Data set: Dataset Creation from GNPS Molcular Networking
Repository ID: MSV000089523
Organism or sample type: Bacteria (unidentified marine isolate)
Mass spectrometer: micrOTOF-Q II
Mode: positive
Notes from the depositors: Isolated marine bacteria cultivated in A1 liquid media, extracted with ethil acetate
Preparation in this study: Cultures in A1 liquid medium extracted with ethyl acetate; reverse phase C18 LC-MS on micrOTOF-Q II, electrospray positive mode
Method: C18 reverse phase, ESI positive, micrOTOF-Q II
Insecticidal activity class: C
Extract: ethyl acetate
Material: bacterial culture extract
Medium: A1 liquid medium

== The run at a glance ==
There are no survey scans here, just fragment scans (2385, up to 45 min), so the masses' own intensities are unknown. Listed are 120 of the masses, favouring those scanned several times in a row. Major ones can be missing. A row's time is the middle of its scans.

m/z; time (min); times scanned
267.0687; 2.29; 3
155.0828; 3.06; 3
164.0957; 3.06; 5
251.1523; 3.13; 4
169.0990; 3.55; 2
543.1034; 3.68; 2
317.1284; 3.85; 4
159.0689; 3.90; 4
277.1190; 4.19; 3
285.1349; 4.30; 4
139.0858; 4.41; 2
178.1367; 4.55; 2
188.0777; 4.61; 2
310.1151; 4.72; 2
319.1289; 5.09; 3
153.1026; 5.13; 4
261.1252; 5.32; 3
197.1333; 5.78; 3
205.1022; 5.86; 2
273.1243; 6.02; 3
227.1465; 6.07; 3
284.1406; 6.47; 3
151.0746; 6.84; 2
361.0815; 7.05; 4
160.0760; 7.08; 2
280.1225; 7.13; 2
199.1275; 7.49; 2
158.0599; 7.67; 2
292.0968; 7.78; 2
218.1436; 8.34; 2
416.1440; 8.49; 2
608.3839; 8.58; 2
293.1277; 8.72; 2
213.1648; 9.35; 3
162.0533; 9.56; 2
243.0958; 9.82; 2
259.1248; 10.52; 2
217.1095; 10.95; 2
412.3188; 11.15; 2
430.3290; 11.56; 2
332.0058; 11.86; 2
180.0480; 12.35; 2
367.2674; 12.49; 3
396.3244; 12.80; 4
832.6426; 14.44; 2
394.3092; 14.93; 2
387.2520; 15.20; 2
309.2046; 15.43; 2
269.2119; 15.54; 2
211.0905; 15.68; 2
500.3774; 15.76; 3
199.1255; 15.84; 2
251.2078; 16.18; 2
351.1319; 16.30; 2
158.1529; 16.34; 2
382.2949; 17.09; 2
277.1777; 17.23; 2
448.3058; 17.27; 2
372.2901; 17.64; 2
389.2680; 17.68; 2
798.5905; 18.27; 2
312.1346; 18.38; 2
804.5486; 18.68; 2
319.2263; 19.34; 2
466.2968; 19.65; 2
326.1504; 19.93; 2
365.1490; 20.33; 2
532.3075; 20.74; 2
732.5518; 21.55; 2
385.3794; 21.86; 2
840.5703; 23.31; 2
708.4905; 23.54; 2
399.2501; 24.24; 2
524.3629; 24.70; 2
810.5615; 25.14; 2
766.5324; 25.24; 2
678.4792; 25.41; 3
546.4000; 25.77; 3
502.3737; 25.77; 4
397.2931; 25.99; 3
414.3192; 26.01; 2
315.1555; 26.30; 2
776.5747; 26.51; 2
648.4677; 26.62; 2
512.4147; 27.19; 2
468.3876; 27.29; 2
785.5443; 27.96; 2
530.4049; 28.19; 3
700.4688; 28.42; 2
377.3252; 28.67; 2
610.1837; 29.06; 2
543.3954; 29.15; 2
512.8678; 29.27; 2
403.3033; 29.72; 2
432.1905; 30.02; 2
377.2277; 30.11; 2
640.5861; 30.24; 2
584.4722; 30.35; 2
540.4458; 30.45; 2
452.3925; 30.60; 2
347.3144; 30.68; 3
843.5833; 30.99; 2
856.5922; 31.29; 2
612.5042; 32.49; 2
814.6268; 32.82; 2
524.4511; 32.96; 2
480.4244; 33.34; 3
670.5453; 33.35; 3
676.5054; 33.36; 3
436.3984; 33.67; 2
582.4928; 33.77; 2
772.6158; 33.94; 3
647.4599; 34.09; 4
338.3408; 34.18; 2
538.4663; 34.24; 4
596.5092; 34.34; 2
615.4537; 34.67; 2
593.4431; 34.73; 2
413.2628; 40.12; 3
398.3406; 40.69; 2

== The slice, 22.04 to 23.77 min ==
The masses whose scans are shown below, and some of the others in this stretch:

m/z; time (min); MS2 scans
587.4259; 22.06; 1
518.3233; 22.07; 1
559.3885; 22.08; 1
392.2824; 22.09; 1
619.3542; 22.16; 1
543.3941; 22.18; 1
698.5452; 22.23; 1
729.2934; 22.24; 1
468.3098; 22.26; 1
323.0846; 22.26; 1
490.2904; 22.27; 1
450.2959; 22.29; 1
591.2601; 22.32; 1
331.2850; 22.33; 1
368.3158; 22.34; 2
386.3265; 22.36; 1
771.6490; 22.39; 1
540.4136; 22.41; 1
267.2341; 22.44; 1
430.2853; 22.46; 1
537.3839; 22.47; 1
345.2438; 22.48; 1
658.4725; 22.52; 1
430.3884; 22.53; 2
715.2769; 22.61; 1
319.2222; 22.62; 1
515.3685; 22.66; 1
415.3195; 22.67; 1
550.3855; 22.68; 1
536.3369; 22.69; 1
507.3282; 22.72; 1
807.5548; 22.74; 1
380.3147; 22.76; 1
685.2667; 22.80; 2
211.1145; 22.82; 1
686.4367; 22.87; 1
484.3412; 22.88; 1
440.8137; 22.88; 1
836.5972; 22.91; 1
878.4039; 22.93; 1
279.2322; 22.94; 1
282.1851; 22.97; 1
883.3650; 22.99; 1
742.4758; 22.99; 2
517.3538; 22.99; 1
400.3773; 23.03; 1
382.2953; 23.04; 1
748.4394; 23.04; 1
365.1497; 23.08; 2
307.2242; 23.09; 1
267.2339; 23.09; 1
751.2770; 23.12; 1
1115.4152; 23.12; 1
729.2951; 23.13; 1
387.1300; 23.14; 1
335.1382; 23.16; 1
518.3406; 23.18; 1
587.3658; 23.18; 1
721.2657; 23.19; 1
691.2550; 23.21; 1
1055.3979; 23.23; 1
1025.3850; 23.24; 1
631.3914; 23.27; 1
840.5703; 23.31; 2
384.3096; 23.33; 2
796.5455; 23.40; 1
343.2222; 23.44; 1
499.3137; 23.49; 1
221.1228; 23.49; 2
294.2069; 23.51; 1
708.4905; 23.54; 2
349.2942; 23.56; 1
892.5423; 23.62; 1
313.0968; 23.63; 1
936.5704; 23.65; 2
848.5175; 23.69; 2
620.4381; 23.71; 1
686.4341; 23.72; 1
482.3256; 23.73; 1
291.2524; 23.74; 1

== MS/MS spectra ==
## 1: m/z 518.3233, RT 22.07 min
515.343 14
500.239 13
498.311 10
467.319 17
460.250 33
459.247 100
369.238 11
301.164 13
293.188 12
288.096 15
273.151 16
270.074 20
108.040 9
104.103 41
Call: Probably LPC 16:0, C24H50NO7P, as [M+Na]+.

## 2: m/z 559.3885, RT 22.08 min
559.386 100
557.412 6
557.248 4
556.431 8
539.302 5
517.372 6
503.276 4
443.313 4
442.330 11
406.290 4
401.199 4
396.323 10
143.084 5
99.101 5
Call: By mass alone: 143.084 C11H11+. No formula scored well. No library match.

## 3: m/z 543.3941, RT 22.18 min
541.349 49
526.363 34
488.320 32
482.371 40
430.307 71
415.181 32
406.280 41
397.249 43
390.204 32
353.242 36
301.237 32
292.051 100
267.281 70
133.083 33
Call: Neutral losses: NH3 to 526.363. No formula scored well. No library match.

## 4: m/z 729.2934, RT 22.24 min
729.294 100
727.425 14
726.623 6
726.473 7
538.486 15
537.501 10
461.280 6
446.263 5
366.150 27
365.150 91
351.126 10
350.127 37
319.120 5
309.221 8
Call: Possibly a dimer of the ion at 365.150. Ranked ion formulas (unconfirmed): C29H49N2O19+, score 0.13. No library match.

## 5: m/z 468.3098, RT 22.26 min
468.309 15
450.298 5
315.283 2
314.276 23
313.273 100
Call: The ion is C22H47NO7P+.
Peak formulas, by exact mass: m/z 313.273 C19H37O3+; m/z 450.298 C22H45NO6P+ (H2O lost); m/z 468.309 C22H47NO7P+ precursor

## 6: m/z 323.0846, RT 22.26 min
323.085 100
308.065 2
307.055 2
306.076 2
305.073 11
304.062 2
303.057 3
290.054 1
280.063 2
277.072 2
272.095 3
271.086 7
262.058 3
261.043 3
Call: Neutral losses: H2O to 305.073. Ranked ion formulas (unconfirmed): C15H13F2N2O4+, score 0.80. The first would be C15H12F2N2O4 as [M+H]+. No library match.

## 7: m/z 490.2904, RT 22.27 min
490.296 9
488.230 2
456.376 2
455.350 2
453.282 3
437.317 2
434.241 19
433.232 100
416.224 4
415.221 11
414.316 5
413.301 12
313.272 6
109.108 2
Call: Tentative composition C22H46NNaO7P+.
Peak formulas, by exact mass: m/z 313.272 C19H37O3+; m/z 413.301 C20H46O6P+ (C2NNaO lost); m/z 415.221 C19H37NaO6P+ (C3H9NO lost); m/z 433.232 C19H39NaO7P+ (C3H7N lost)

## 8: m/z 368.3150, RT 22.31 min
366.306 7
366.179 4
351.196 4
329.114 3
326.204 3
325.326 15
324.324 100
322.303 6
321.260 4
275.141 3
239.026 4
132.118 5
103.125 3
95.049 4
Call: Tentative composition C22H42NO3+.
Peak formulas, by exact mass: m/z 95.049 C6H7O+; m/z 324.324 C21H42NO+ (CO2 lost)

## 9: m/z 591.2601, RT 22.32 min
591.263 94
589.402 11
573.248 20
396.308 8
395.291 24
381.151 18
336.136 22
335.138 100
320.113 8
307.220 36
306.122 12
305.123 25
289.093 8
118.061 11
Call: Neutral losses: H2O to 573.248. No formula scored well. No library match.

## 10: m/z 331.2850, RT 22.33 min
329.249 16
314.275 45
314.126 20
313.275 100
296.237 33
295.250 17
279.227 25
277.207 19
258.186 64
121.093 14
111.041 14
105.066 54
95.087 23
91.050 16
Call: Tentatively the lipid MG 16:0 (C19H38O4, [M+H]+). Some main peaks are unassigned, so the spectrum may be mixed.

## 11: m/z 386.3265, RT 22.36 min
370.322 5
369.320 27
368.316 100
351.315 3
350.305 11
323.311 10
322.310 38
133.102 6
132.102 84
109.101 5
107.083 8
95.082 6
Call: The ion is C22H44NO4+.
Peak formulas, by exact mass: m/z 109.101 C8H13+; m/z 132.102 C6H14NO2+; m/z 133.102 C10H13+; m/z 322.310 C21H40NO+ (CH2O2 + H2O lost); m/z 350.305 C22H40NO2+ (2 H2O lost); m/z 368.316 C22H42NO3+ (H2O lost)

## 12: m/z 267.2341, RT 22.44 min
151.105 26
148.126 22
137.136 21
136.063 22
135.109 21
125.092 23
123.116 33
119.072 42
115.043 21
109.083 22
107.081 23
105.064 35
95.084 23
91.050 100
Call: No formula scored well. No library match.

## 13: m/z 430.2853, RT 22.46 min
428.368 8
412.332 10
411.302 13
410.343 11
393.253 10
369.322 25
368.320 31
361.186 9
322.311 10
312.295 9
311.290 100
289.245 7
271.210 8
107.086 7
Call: By mass alone: 107.086 C8H11+. No formula scored well. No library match.

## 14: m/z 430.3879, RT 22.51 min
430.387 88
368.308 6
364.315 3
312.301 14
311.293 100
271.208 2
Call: Tentatively bis(2-hydroxyethyl)-methyl-(2-octadecanoyloxyethyl)azanium, CCCCCCCCCCCCCCCCCC(=O)OCC[N+](C)(CCO)CCO or a related isomer (C25H52NO4, [M]+).
Peak formulas, by exact mass: m/z 311.293 C20H39O2+; m/z 430.387 C25H52NO4+ precursor

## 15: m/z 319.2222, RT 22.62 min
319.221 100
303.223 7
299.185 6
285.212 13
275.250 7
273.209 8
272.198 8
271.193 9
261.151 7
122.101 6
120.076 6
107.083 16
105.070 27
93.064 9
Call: By mass alone: 105.070 C8H9+. No formula scored well. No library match.

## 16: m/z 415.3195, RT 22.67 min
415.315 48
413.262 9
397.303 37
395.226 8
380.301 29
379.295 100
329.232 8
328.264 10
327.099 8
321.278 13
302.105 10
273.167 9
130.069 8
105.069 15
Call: Tentative composition C27H43O3+.

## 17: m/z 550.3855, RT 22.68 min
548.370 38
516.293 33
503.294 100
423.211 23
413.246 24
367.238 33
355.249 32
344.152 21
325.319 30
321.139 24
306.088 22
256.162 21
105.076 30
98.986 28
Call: No formula scored well. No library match.

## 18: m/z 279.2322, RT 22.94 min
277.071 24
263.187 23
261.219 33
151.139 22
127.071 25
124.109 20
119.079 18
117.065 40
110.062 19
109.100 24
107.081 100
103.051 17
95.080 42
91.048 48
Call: Ion C18H31O2+, likely [M+H]+ of C18H30O2; structure open. Some main peaks are unassigned, so the spectrum may be mixed.

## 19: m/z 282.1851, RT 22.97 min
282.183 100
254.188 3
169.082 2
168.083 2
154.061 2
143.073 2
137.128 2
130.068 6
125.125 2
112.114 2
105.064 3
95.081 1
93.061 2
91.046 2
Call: Tentative composition C19H24NO+.

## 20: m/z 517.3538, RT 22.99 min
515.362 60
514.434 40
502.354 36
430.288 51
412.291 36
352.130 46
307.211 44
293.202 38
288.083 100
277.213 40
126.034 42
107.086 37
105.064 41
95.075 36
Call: By mass alone: 107.086 C8H11+, 105.064 C3H9N2O2+. No formula scored well. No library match.

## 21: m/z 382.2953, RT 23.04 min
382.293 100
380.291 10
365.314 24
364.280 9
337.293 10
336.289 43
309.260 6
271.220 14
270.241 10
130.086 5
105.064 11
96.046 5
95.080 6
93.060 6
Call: The ion is C22H40NO4+.

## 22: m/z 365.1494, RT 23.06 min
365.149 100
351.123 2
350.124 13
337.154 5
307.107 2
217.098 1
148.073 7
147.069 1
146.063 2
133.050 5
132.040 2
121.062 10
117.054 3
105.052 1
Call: Ion C21H21N2O4+, likely [M+H]+ of C21H20N2O4; structure open.
Peak formulas, by exact mass: m/z 117.054 C5H9O3+; m/z 133.050 C8H7NO+•; m/z 217.098 C12H13N2O2+; m/z 307.107 C18H15N2O3+ (C3H6O lost); m/z 337.154 C20H21N2O3+ (CO lost); m/z 350.124 C20H18N2O4+•; m/z 365.149 C21H21N2O4+ precursor

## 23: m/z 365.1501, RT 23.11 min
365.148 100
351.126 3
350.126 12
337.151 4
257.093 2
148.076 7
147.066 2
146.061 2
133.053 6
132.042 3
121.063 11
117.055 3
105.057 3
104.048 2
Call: Ion C21H21N2O4+, likely [M+H]+ of C21H20N2O4; structure open.
Peak formulas, by exact mass: m/z 104.048 C7H6N+; m/z 105.057 C7H7N+•; m/z 117.055 C5H9O3+; m/z 121.063 C8H9O+; m/z 147.066 C9H9NO+•; m/z 148.076 C9H10NO+; m/z 257.093 C14H13N2O3+; m/z 337.151 C20H21N2O3+ (CO lost); m/z 350.126 C20H18N2O4+•; m/z 365.148 C21H21N2O4+ precursor

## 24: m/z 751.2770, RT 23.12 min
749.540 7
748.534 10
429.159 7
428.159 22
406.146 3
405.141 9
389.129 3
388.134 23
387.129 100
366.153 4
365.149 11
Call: Comes out with scan 22, and the two masses fit one molecule, C21H20N2O4, as [M+H]+ there and [2M+Na]+ here. So this ion is probably C42H40N4NaO8+.

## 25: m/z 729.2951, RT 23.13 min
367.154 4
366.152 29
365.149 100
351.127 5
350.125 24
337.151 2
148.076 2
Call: Elutes with scan 22, and the two masses fit one molecule, C21H20N2O4, as [M+H]+ there and [2M+H]+ here. That would make the ion C42H41N4O8+.

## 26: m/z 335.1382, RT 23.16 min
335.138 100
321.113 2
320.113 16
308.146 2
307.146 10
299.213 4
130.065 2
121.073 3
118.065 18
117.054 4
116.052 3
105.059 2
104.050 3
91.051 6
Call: Ion C20H19N2O3+, likely [M+H]+ of C20H18N2O3; structure open.
Peak formulas, by exact mass: m/z 91.051 C2H7N2O2+; m/z 117.054 C5H9O3+; m/z 118.065 C8H8N+; m/z 130.065 C9H8N+; m/z 320.113 C19H16N2O3+•; m/z 335.138 C20H19N2O3+ precursor
Ranked candidates for C20H18N2O3 [M+H]+: COc1ccc(C=c2[nH]c(=O)c(=Cc3ccccc3)nc2OC)cc1 0.09; COc1ccc(C=c2[nH]c(=O)c(=Cc3ccccc3)n(C)c2=O)cc1 0.05; not listed 0.86

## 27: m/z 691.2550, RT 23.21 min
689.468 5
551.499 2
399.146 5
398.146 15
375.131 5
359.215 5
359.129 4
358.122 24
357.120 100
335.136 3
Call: Appears at about the same time as scan 26, and the two masses fit one molecule, C20H18N2O3, as [M+H]+ there and [2M+Na]+ here. The ion is then C40H36N4NaO6+.

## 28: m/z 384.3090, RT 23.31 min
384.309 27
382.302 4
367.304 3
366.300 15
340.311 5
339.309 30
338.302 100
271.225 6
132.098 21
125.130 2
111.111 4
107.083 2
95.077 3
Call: Neutral losses: CH2O2 to 338.302. Ranked ion formulas (unconfirmed): C22H42NO4+, score 0.89. The first would be C22H41NO4 as [M+H]+. Assuming C22H42NO4+: peaks explained: 366.300 C22H40NO3+, 338.302 C21H40NO2+, 271.225 C16H31O3+. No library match.

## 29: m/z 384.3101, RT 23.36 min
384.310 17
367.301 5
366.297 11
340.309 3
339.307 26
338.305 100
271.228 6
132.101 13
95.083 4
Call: The ion is C22H42NO4+.
Peak formulas, by exact mass: m/z 132.101 C6H14NO2+; m/z 338.305 C21H40NO2+ (CH2O2 lost); m/z 366.297 C22H40NO3+ (H2O lost); m/z 384.310 C22H42NO4+ precursor

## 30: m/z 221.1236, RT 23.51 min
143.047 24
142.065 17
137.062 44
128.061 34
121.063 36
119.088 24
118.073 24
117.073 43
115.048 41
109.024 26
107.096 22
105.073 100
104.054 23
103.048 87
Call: No formula scored well. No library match.

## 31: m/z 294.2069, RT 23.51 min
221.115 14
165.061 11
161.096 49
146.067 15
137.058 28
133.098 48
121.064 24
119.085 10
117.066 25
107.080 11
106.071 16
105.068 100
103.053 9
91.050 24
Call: The ion is C17H28NO3+.
Peak formulas, by exact mass: m/z 103.053 C8H7+; m/z 105.068 C8H9+; m/z 119.085 C9H11+; m/z 121.064 C8H9O+; m/z 161.096 C11H13O+; m/z 221.115 C13H17O3+ (C4H11N lost)

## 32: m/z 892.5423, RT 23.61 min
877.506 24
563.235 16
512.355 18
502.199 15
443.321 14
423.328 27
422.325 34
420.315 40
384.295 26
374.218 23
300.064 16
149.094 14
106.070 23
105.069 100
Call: Tentative composition C48H78NO14+.
Peak formulas, by exact mass: m/z 105.069 C8H9+; m/z 149.094 C10H13O+; m/z 300.064 C19H10NO3+; m/z 374.218 C18H32NO7+; m/z 422.325 C25H44NO4+; m/z 423.328 C22H47O7+; m/z 502.199 C23H34O12+•; m/z 512.355 C28H50NO7+

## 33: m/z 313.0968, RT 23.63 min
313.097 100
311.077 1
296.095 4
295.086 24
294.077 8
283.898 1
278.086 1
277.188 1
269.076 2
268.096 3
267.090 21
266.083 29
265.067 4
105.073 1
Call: Ion C20H13N2O2+, likely [M+H]+ of C20H12N2O2; structure open.
Peak formulas, by exact mass: m/z 266.083 C19H10N2+•; m/z 267.090 C19H11N2+ (CH2O2 lost); m/z 268.096 C19H12N2+•; m/z 295.086 C20H11N2O+ (H2O lost); m/z 296.095 C20H12N2O+•; m/z 313.097 C20H13N2O2+ precursor
Ranked candidates for C20H12N2O2 [M+H]+: 5,8-dihydroquinolino[4,3-b]acridine-6,13-dione, O=c1c2ccccc2[nH]c2cc3c(=O)[nH]c4ccccc4c3cc12 0.19; 5,12-dihydroquinolino[4,3-j]phenanthridine-6,13-dione, O=c1[nH]c2ccccc2c2cc3c(=O)[nH]c4ccccc4c3cc12 0.13; O=c1[nH]c2ccccc2c2c1c(=O)[nH]c1c3ccccc3ccc12 0.10; Quinacridone, O=c1c2ccccc2[nH]c2cc3c(=O)c4ccccc4[nH]c3cc12 0.07; 5,13-dihydroquinolino[2,3-a]acridine-8,14-dione, O=c1c2ccccc2[nH]c2c1ccc1[nH]c3ccccc3c(=O)c12 0.04; not listed 0.47

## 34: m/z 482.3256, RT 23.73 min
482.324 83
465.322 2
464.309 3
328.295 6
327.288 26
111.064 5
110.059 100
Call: Ranked ion formulas (unconfirmed): C23H49NO7P+, score 0.26. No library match.

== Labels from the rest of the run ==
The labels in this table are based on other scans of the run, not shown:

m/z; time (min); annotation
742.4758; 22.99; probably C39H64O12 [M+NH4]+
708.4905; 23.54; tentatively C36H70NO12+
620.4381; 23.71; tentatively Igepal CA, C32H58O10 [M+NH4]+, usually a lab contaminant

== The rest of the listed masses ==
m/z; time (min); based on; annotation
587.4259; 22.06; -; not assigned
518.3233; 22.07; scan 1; likely LPC 16:0, C24H50NO7P [M+Na]+
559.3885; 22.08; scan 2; not assigned
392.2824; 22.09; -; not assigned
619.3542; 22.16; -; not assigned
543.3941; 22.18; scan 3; not assigned
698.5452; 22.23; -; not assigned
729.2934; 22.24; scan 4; not assigned
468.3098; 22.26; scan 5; C22H47NO7P+
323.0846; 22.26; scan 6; not assigned
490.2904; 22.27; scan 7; tentatively C22H46NNaO7P+
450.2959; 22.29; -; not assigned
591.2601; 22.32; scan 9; not assigned
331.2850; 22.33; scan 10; tentatively MG 16:0, C19H38O4 [M+H]+ (the spectrum may be mixed)
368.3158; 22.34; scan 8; tentatively C22H42NO3+
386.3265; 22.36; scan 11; C22H44NO4+
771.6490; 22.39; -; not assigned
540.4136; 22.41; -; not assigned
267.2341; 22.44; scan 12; not assigned
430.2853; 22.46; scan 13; not assigned
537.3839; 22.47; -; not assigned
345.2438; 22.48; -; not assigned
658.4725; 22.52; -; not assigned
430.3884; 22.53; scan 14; tentatively bis(2-hydroxyethyl)-methyl-(2-octadecanoyloxyethyl)azanium or an isomer, C25H52NO4 [M]+, usually a lab contaminant
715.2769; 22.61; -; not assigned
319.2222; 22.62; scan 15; not assigned
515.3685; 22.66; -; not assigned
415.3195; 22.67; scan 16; tentatively C27H43O3+
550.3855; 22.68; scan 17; not assigned
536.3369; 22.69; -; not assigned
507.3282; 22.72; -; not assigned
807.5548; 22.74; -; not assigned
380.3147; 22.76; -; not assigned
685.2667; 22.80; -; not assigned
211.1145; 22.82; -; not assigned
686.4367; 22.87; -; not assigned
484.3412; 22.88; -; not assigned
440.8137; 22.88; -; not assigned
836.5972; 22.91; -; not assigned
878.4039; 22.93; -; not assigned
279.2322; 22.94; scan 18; probably C18H30O2 [M+H]+ (the spectrum may be mixed)
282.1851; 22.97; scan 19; tentatively C19H24NO+
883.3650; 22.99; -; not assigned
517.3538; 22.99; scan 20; not assigned
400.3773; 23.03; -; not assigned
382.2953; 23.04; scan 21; probably C22H40NO4+
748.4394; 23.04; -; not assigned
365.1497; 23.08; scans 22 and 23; probably C21H20N2O4 [M+H]+
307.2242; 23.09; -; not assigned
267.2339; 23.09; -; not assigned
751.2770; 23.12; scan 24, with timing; probably [2M+Na]+ of the molecule that gives 365.1497 (C21H20N2O4)
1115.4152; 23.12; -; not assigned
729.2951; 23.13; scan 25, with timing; probably [2M+H]+ of the molecule that gives 365.1497 (C21H20N2O4)
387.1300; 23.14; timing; probably [M+Na]+ of the molecule that gives 365.1497 (C21H20N2O4)
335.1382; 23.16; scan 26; probably C20H18N2O3 [M+H]+
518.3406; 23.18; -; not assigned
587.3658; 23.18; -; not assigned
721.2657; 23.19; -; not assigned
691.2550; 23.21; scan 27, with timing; probably [2M+Na]+ of the molecule that gives 335.1382 (C20H18N2O3)
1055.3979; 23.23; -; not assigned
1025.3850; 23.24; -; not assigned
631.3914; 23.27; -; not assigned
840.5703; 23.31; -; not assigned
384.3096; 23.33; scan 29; C22H42NO4+
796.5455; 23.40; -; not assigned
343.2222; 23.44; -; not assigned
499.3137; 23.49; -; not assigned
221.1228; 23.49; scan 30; not assigned
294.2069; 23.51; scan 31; C17H28NO3+
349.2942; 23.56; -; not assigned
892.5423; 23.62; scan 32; tentatively C48H78NO14+, in a PEG-type series, so probably a contaminant
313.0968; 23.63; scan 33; probably C20H12N2O2 [M+H]+
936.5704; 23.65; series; likely an ethoxylated polymer, one of a series 44.026 Da apart in neutral mass
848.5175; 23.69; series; likely an ethoxylated polymer, one of a series 44.026 Da apart in neutral mass
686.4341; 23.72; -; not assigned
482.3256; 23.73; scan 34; not assigned
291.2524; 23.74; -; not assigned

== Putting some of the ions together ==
- At 23.08 min, 4 masses probably come from one molecule, C21H20N2O4: 365.1497 [M+H]+, 387.1300 [M+Na]+, 729.2951 [2M+H]+ and 751.2770 [2M+Na]+.
- At 23.16 min, 2 masses probably come from one molecule, C20H18N2O3: 335.1382 [M+H]+ and 691.2550 [2M+Na]+.